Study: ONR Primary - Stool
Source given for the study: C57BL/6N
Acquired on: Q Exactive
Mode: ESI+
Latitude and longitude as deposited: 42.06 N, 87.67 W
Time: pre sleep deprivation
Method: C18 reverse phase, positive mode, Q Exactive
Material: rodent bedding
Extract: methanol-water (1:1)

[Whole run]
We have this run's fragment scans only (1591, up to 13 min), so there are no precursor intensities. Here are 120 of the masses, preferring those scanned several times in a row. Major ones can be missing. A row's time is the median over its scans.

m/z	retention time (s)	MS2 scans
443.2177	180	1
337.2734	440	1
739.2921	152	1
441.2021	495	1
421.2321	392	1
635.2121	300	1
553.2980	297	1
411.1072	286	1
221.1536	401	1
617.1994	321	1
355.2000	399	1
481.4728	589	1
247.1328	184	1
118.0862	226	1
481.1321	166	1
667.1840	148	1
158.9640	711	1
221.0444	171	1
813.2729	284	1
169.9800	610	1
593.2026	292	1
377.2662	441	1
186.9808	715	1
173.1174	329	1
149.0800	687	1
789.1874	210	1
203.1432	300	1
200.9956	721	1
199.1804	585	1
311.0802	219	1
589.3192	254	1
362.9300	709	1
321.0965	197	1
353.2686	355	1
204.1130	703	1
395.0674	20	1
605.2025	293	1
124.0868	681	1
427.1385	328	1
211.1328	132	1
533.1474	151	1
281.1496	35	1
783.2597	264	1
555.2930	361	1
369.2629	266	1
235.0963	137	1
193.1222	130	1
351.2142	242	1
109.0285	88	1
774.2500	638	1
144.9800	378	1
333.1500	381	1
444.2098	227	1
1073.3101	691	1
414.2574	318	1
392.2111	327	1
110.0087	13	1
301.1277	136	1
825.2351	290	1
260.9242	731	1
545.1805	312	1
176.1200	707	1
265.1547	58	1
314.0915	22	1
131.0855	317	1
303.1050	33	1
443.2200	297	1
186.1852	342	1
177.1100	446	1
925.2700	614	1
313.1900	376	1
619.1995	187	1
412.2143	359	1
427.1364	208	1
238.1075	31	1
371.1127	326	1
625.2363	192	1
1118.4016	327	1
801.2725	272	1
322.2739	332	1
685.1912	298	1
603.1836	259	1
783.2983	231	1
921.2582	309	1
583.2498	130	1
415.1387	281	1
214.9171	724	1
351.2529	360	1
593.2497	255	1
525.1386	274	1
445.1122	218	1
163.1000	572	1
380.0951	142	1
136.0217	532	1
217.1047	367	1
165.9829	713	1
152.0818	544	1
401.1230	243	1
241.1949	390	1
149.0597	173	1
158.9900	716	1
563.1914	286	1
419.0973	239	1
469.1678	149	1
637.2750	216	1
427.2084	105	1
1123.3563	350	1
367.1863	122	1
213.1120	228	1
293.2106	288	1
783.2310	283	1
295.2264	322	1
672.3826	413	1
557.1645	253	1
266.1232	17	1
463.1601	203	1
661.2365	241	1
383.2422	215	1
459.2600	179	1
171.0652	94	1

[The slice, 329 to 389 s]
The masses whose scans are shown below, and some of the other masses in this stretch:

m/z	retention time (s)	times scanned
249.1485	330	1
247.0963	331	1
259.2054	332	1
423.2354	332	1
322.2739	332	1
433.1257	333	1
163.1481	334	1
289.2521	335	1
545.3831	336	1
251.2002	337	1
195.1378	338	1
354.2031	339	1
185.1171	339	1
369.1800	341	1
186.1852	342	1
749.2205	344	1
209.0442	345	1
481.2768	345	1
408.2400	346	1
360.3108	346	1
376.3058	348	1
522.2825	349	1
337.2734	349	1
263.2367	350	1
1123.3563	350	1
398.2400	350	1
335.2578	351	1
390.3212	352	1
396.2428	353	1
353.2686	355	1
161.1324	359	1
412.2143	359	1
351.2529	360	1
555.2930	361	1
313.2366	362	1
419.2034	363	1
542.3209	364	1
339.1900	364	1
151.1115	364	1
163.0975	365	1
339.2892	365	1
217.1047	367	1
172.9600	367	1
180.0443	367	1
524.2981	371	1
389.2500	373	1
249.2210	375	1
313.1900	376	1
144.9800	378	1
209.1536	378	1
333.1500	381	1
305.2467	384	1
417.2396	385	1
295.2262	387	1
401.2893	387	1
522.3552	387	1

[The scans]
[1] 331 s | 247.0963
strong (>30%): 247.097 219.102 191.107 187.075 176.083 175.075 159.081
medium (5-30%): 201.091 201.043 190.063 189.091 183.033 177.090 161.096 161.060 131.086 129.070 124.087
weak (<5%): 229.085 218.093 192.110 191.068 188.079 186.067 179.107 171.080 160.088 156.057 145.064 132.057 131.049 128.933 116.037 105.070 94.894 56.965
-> Composition C14H15O4+; not identified further. (p = 0.99).
Peak formulas, by exact mass:
- m/z 247.097 precursor
- m/z 229.085 C14H13O3+
- m/z 219.102 C13H15O3+
- m/z 201.091 C13H13O2+
- m/z 191.107 C12H15O2+
- m/z 190.063 C11H10O3+•
- m/z 189.091 C12H13O2+
- m/z 187.075 C12H11O2+
- m/z 177.090 C11H13O2+
- m/z 176.083 C11H12O2+•
- m/z 175.075 C11H11O2+
- m/z 161.096 C11H13O+
- m/z 161.060 C10H9O2+
- m/z 159.081 C11H11O+
- m/z 131.086 C10H11+
- m/z 129.070 C10H9+

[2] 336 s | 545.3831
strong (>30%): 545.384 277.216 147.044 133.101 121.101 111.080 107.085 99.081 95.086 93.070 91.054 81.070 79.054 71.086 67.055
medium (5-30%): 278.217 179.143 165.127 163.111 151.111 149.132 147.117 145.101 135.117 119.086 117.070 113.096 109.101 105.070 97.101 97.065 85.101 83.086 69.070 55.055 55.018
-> Composition C33H53O6+; not identified further. (p = 0.91).
Peak formulas, by exact mass:
- m/z 545.384 precursor
- m/z 277.216 C18H29O2+
- m/z 179.143 C12H19O+
- m/z 165.127 C11H17O+
- m/z 163.111 C11H15O+
- m/z 151.111 C10H15O+
- m/z 149.132 C11H17+
- m/z 147.117 C11H15+
- m/z 147.044 C9H7O2+
- m/z 145.101 C11H13+
- m/z 135.117 C10H15+
- m/z 133.101 C10H13+
- m/z 121.101 C9H13+
- m/z 119.086 C9H11+
- m/z 117.070 C9H9+
- m/z 113.096 C7H13O+
- m/z 111.080 C7H11O+
- m/z 109.101 C8H13+
- m/z 107.085 C8H11+
- m/z 105.070 C8H9+
- m/z 99.081 C6H11O+
- m/z 97.101 C7H13+
- m/z 97.065 C6H9O+
- m/z 95.086 C7H11+
- m/z 93.070 C7H9+
- m/z 91.054 C7H7+
- m/z 85.101 C6H13+
- m/z 83.086 C6H11+
- m/z 81.070 C6H9+
- m/z 79.054 C6H7+
- m/z 71.086 C5H11+
- m/z 69.070 C5H9+
- m/z 67.055 C5H7+
- m/z 55.055 C4H7+
- m/z 55.018 C3H3O+

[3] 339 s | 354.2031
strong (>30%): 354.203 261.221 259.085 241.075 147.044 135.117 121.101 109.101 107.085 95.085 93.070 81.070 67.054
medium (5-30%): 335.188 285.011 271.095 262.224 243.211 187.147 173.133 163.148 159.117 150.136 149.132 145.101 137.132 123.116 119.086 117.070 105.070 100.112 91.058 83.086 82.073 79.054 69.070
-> Fragments with one fitting formula: 173.133 C13H17+, 163.148 C12H19+, 159.117 C12H15+, 149.132 C11H17+, 145.101 C11H13+, 137.132 C10H17+, 135.117 C10H15+, 123.116 C9H15+, 121.101 C9H13+, 119.086 C9H11+, 117.070 C9H9+, 109.101 C8H13+, 107.085 C8H11+, 105.070 C8H9+, 100.112 C6H14N+, 95.085 C7H11+, 93.070 C7H9+, 83.086 C6H11+, 81.070 C6H9+, 79.054 C6H7+, 69.070 C5H9+, 67.054 C5H7+. No confident formula. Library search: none.

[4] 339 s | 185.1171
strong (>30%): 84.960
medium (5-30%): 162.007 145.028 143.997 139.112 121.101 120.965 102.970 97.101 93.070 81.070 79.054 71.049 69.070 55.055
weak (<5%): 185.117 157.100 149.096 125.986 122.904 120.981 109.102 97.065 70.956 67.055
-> Composition C10H17O3+; not identified further. This scan alone may not settle the call. Much of the strong signal is not assigned to this ion.

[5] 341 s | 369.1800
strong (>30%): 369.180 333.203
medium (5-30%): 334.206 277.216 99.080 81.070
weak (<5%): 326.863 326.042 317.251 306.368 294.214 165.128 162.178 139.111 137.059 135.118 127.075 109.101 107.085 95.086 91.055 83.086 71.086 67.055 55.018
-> Ion C18H31ClNaO4+, likely [M+Na]+ of C18H31ClO4; structure open. (p = 0.94).
Peak formulas, by exact mass:
- m/z 369.180 precursor
- m/z 333.203 C18H30NaO4+
- m/z 277.216 C18H29O2+
- m/z 99.080 C6H11O+
- m/z 81.070 C6H9+

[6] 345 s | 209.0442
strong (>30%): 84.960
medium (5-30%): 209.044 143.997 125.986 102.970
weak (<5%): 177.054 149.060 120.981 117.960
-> Tentative composition C10H9O5+. The call may need more than this one scan. Much of the strong signal is not assigned to this ion.

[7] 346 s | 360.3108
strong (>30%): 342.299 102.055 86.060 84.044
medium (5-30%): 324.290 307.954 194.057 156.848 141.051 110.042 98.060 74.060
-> Ion C20H42NO4+, likely [M+H]+ of C20H41NO4; structure open. (p = 0.94).
Peak formulas, by exact mass:
- m/z 342.299 C20H40NO3+
- m/z 324.290 C20H38NO2+
- m/z 102.055 C4H8NO2+
- m/z 98.060 C5H8NO+
- m/z 86.060 C4H8NO+
- m/z 84.044 C4H6NO+
- m/z 74.060 C3H8NO+

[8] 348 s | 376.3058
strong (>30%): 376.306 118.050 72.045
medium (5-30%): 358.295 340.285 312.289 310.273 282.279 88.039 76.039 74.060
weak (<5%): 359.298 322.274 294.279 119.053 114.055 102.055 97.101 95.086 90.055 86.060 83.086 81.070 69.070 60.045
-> Ion C20H42NO5+, likely [M+H]+ of C20H41NO5; structure open. (p = 1.00).
Peak formulas, by exact mass:
- m/z 376.306 precursor
- m/z 358.295 C20H40NO4+
- m/z 340.285 C20H38NO3+
- m/z 312.289 C19H38NO2+
- m/z 310.273 C19H36NO2+
- m/z 282.279 C18H36NO+
- m/z 118.050 C4H8NO3+
- m/z 88.039 C3H6NO2+
- m/z 76.039 C2H6NO2+
- m/z 74.060 C3H8NO+
- m/z 72.045 C3H6NO+
Candidates for C20H41NO5 [M+H]+, with the chance of each:
- CCCCCCCCCCCCCCC(O)C(O)C(CO)NCC(=O)O (in silico), p=0.19
- none of these, p=0.81

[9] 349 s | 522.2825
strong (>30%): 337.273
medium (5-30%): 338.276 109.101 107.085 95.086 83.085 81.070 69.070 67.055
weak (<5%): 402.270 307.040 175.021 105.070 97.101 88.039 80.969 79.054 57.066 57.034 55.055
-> Composition C24H45NO9P+; not identified further. (p = 0.99). Class: Glycerophospholipids.
Peak formulas, by exact mass:
- m/z 337.273 C21H37O3+
- m/z 109.101 C8H13+
- m/z 107.085 C8H11+
- m/z 97.101 C7H13+
- m/z 95.086 C7H11+
- m/z 83.085 C6H11+
- m/z 81.070 C6H9+
- m/z 69.070 C5H9+
- m/z 67.055 C5H7+
- m/z 57.034 C3H5O+

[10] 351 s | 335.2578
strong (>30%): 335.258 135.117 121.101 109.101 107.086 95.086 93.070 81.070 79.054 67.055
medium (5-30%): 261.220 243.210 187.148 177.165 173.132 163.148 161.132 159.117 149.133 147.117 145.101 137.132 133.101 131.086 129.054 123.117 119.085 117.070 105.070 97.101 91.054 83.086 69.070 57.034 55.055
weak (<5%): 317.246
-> Composition C21H35O3+; not identified further. (p = 1.00).
Peak formulas, by exact mass:
- m/z 335.258 precursor
- m/z 261.220 C18H29O+
- m/z 243.210 C18H27+
- m/z 187.148 C14H19+
- m/z 177.165 C13H21+
- m/z 173.132 C13H17+
- m/z 163.148 C12H19+
- m/z 161.132 C12H17+
- m/z 159.117 C12H15+
- m/z 149.133 C11H17+
- m/z 147.117 C11H15+
- m/z 145.101 C11H13+
- m/z 137.132 C10H17+
- m/z 135.117 C10H15+
- m/z 133.101 C10H13+
- m/z 131.086 C10H11+
- m/z 129.054 C6H9O3+
- m/z 123.117 C9H15+
- m/z 121.101 C9H13+
- m/z 119.085 C9H11+
- m/z 117.070 C9H9+
- m/z 109.101 C8H13+
- m/z 107.086 C8H11+
- m/z 105.070 C8H9+
- m/z 97.101 C7H13+
- m/z 95.086 C7H11+
- m/z 93.070 C7H9+
- m/z 91.054 C7H7+
- m/z 83.086 C6H11+
- m/z 81.070 C6H9+
- m/z 79.054 C6H7+
- m/z 69.070 C5H9+
- m/z 67.055 C5H7+
- m/z 57.034 C3H5O+
- m/z 55.055 C4H7+

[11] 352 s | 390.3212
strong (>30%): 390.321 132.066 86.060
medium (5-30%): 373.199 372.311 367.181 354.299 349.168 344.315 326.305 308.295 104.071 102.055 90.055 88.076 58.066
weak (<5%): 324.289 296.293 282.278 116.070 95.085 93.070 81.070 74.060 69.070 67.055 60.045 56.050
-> Ion C21H44NO5+, likely [M+H]+ of C21H43NO5; structure open. (p = 0.97).
Peak formulas, by exact mass:
- m/z 390.321 precursor
- m/z 372.311 C21H42NO4+
- m/z 354.299 C21H40NO3+
- m/z 344.315 C20H42NO3+
- m/z 326.305 C20H40NO2+
- m/z 308.295 C20H38NO+
- m/z 132.066 C5H10NO3+
- m/z 104.071 C4H10NO2+
- m/z 102.055 C4H8NO2+
- m/z 90.055 C3H8NO2+
- m/z 88.076 C4H10NO+
- m/z 86.060 C4H8NO+
- m/z 74.060 C3H8NO+
- m/z 58.066 C3H8N+
Candidates for C21H43NO5 [M+H]+, with the chance of each:
- CCCCCCCCCCCCCCC(O)C(O)C(CO)NC(C)C(=O)O (in silico), p=0.18
- none of these, p=0.82

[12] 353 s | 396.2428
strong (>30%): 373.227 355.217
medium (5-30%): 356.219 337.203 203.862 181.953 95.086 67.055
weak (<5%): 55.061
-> Fragments with one fitting formula: 95.086 C7H11+, 67.055 C5H7+. No confident formula. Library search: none.

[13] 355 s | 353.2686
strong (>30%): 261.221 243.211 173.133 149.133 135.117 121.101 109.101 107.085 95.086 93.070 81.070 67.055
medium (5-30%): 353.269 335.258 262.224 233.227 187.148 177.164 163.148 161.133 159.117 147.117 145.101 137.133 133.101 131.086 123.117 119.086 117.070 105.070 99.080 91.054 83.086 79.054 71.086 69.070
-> Lipid MG 18:3 (C21H36O4, [M+H]+); chains and positions are not fixed. (p = 0.93).
Peak formulas, by exact mass:
- m/z 353.269 precursor
- m/z 335.258 C21H35O3+
- m/z 261.221 C18H29O+
- m/z 243.211 C18H27+
- m/z 233.227 C17H29+
- m/z 187.148 C14H19+
- m/z 177.164 C13H21+
- m/z 173.133 C13H17+
- m/z 163.148 C12H19+
- m/z 161.133 C12H17+
- m/z 159.117 C12H15+
- m/z 149.133 C11H17+
- m/z 147.117 C11H15+
- m/z 145.101 C11H13+
- m/z 137.133 C10H17+
- m/z 135.117 C10H15+
- m/z 133.101 C10H13+
- m/z 131.086 C10H11+
- m/z 123.117 C9H15+
- m/z 121.101 C9H13+
- m/z 119.086 C9H11+
- m/z 117.070 C9H9+
- m/z 109.101 C8H13+
- m/z 107.085 C8H11+
- m/z 105.070 C8H9+
- m/z 99.080 C6H11O+
- m/z 95.086 C7H11+
- m/z 93.070 C7H9+
- m/z 91.054 C7H7+
- m/z 83.086 C6H11+
- m/z 81.070 C6H9+
- m/z 79.054 C6H7+
- m/z 71.086 C5H11+
- m/z 69.070 C5H9+
- m/z 67.055 C5H7+

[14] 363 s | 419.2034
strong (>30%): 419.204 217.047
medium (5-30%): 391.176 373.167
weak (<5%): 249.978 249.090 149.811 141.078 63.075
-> Tentative composition C21H32NaO7+.

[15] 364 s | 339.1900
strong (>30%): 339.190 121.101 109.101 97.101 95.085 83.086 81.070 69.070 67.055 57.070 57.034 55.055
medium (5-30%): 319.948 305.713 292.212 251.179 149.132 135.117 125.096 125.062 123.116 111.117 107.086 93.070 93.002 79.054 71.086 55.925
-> Fragments with one fitting formula: 149.132 C11H17+, 135.117 C10H15+, 123.116 C9H15+, 121.101 C9H13+, 111.117 C8H15+, 109.101 C8H13+, 107.086 C8H11+, 97.101 C7H13+, 95.085 C7H11+, 93.070 C7H9+, 83.086 C6H11+, 81.070 C6H9+, 79.054 C6H7+, 71.086 C5H11+, 69.070 C5H9+, 67.055 C5H7+, 57.070 C4H9+, 57.034 C3H5O+, 55.055 C4H7+. Ranked ion formulas (unconfirmed): C17H27N2O5+ 0.13. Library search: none.

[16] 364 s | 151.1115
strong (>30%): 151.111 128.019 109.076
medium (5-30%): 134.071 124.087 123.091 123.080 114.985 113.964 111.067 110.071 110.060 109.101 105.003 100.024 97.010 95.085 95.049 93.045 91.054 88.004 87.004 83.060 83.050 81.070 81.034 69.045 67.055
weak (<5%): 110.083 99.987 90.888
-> Tentative composition C10H15O+.

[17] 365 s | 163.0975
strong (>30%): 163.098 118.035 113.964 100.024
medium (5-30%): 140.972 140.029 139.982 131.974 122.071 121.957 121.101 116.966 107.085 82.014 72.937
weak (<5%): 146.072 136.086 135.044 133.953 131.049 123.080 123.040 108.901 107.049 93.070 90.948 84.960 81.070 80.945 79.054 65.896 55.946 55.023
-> Fragments with one fitting formula: 122.071 C6H8N3+, 121.101 C9H13+, 107.085 C8H11+, 93.070 C7H9+. No confident formula. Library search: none.

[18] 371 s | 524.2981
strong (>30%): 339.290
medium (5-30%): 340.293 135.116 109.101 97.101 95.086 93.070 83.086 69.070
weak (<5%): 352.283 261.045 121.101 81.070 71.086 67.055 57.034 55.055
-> Composition C24H47NO9P+; not identified further. (p = 1.00).
Peak formulas, by exact mass:
- m/z 339.290 C21H39O3+
- m/z 135.116 C10H15+
- m/z 121.101 C9H13+
- m/z 109.101 C8H13+
- m/z 97.101 C7H13+
- m/z 95.086 C7H11+
- m/z 93.070 C7H9+
- m/z 83.086 C6H11+
- m/z 71.086 C5H11+
- m/z 69.070 C5H9+
- m/z 57.034 C3H5O+
- m/z 55.055 C4H7+

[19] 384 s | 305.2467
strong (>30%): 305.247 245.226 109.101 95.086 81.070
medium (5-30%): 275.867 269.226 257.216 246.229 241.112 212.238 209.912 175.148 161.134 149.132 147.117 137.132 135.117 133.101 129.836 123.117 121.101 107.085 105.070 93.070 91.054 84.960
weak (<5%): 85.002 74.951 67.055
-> Composition C20H33O2+; not identified further. (p = 1.00).
Peak formulas, by exact mass:
- m/z 305.247 precursor
- m/z 269.226 C20H29+
- m/z 245.226 C18H29+
- m/z 175.148 C13H19+
- m/z 149.132 C11H17+
- m/z 147.117 C11H15+
- m/z 137.132 C10H17+
- m/z 135.117 C10H15+
- m/z 133.101 C10H13+
- m/z 123.117 C9H15+
- m/z 121.101 C9H13+
- m/z 109.101 C8H13+
- m/z 107.085 C8H11+
- m/z 105.070 C8H9+
- m/z 95.086 C7H11+
- m/z 93.070 C7H9+
- m/z 91.054 C7H7+
- m/z 81.070 C6H9+
- m/z 67.055 C5H7+
Candidates for C20H32O2 [M+H]+, with the chance of each:
- CC(=O)OC1CCC2C(CCC3C2CCC2(C)CCCC32)C1, p=0.06
- CC(=O)OC1CCC2C3CCC4CCCCC4C3CCC12C, p=0.05
- CC(=O)OC1CC2CCCCC2(C)C2CCC3CCCC3C12, p=0.03
- CC(=O)OC1CC2C3CCC4CCCCC4(C)C3CCC12C, p=0.03
- none of these, p=0.83

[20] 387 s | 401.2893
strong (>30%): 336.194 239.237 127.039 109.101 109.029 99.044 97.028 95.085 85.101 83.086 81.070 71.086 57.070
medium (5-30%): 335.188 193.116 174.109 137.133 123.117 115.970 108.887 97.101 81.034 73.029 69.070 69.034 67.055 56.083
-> Composition C22H41O6+; not identified further. (p = 1.00).
Peak formulas, by exact mass:
- m/z 239.237 C16H31O+
- m/z 137.133 C10H17+
- m/z 127.039 C6H7O3+
- m/z 123.117 C9H15+
- m/z 109.101 C8H13+
- m/z 109.029 C6H5O2+
- m/z 99.044 C5H7O2+
- m/z 97.101 C7H13+
- m/z 97.028 C5H5O2+
- m/z 95.085 C7H11+
- m/z 85.101 C6H13+
- m/z 83.086 C6H11+
- m/z 81.070 C6H9+
- m/z 81.034 C5H5O+
- m/z 73.029 C3H5O2+
- m/z 71.086 C5H11+
- m/z 69.070 C5H9+
- m/z 69.034 C4H5O+
- m/z 67.055 C5H7+
- m/z 57.070 C4H9+

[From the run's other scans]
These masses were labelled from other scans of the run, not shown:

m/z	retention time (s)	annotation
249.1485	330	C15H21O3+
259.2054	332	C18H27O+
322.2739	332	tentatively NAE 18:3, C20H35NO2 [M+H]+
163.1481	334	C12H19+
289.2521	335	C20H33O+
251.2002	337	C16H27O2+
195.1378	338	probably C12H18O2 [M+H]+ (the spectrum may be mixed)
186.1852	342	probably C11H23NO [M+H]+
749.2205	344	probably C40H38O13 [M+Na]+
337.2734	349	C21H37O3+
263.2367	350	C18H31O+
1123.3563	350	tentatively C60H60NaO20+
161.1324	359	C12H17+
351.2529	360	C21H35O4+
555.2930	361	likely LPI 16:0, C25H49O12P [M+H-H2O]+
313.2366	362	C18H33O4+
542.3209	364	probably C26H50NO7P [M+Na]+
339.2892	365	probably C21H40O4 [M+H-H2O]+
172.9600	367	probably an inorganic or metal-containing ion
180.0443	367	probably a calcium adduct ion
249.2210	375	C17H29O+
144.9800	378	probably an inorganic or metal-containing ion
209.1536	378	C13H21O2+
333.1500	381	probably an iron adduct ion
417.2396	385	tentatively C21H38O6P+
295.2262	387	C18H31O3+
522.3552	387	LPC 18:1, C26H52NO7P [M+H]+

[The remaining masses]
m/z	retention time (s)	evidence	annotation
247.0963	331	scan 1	C14H15O4+
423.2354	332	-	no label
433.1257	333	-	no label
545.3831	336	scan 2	C33H53O6+
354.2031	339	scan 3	no label
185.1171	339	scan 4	probably C10H17O3+ (the spectrum may be mixed)
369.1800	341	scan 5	probably C18H31ClO4 [M+Na]+
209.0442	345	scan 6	tentatively C10H9O5+ (the spectrum may be mixed)
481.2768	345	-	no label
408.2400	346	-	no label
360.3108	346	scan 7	probably C20H41NO4 [M+H]+
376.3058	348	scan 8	probably C20H41NO5 [M+H]+
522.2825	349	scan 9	C24H45NO9P+
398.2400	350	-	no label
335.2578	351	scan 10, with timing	probably [M+H-H2O]+ of the molecule that gives 353.2686 (MG 18:3)
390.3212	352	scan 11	probably C21H43NO5 [M+H]+
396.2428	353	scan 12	no label
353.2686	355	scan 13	MG 18:3, C21H36O4 [M+H]+
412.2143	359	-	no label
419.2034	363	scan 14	tentatively C21H32NaO7+
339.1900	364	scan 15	no label
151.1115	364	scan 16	tentatively C10H15O+
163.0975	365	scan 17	no label
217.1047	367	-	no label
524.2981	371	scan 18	C24H47NO9P+
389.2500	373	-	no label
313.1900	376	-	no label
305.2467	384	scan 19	C20H33O2+
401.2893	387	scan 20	C22H41O6+

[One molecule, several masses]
- At 355 s, 2 masses probably come from one molecule, MG 18:3 (C21H36O4): 353.2686 [M+H]+ and 335.2578 [M+H-H2O]+.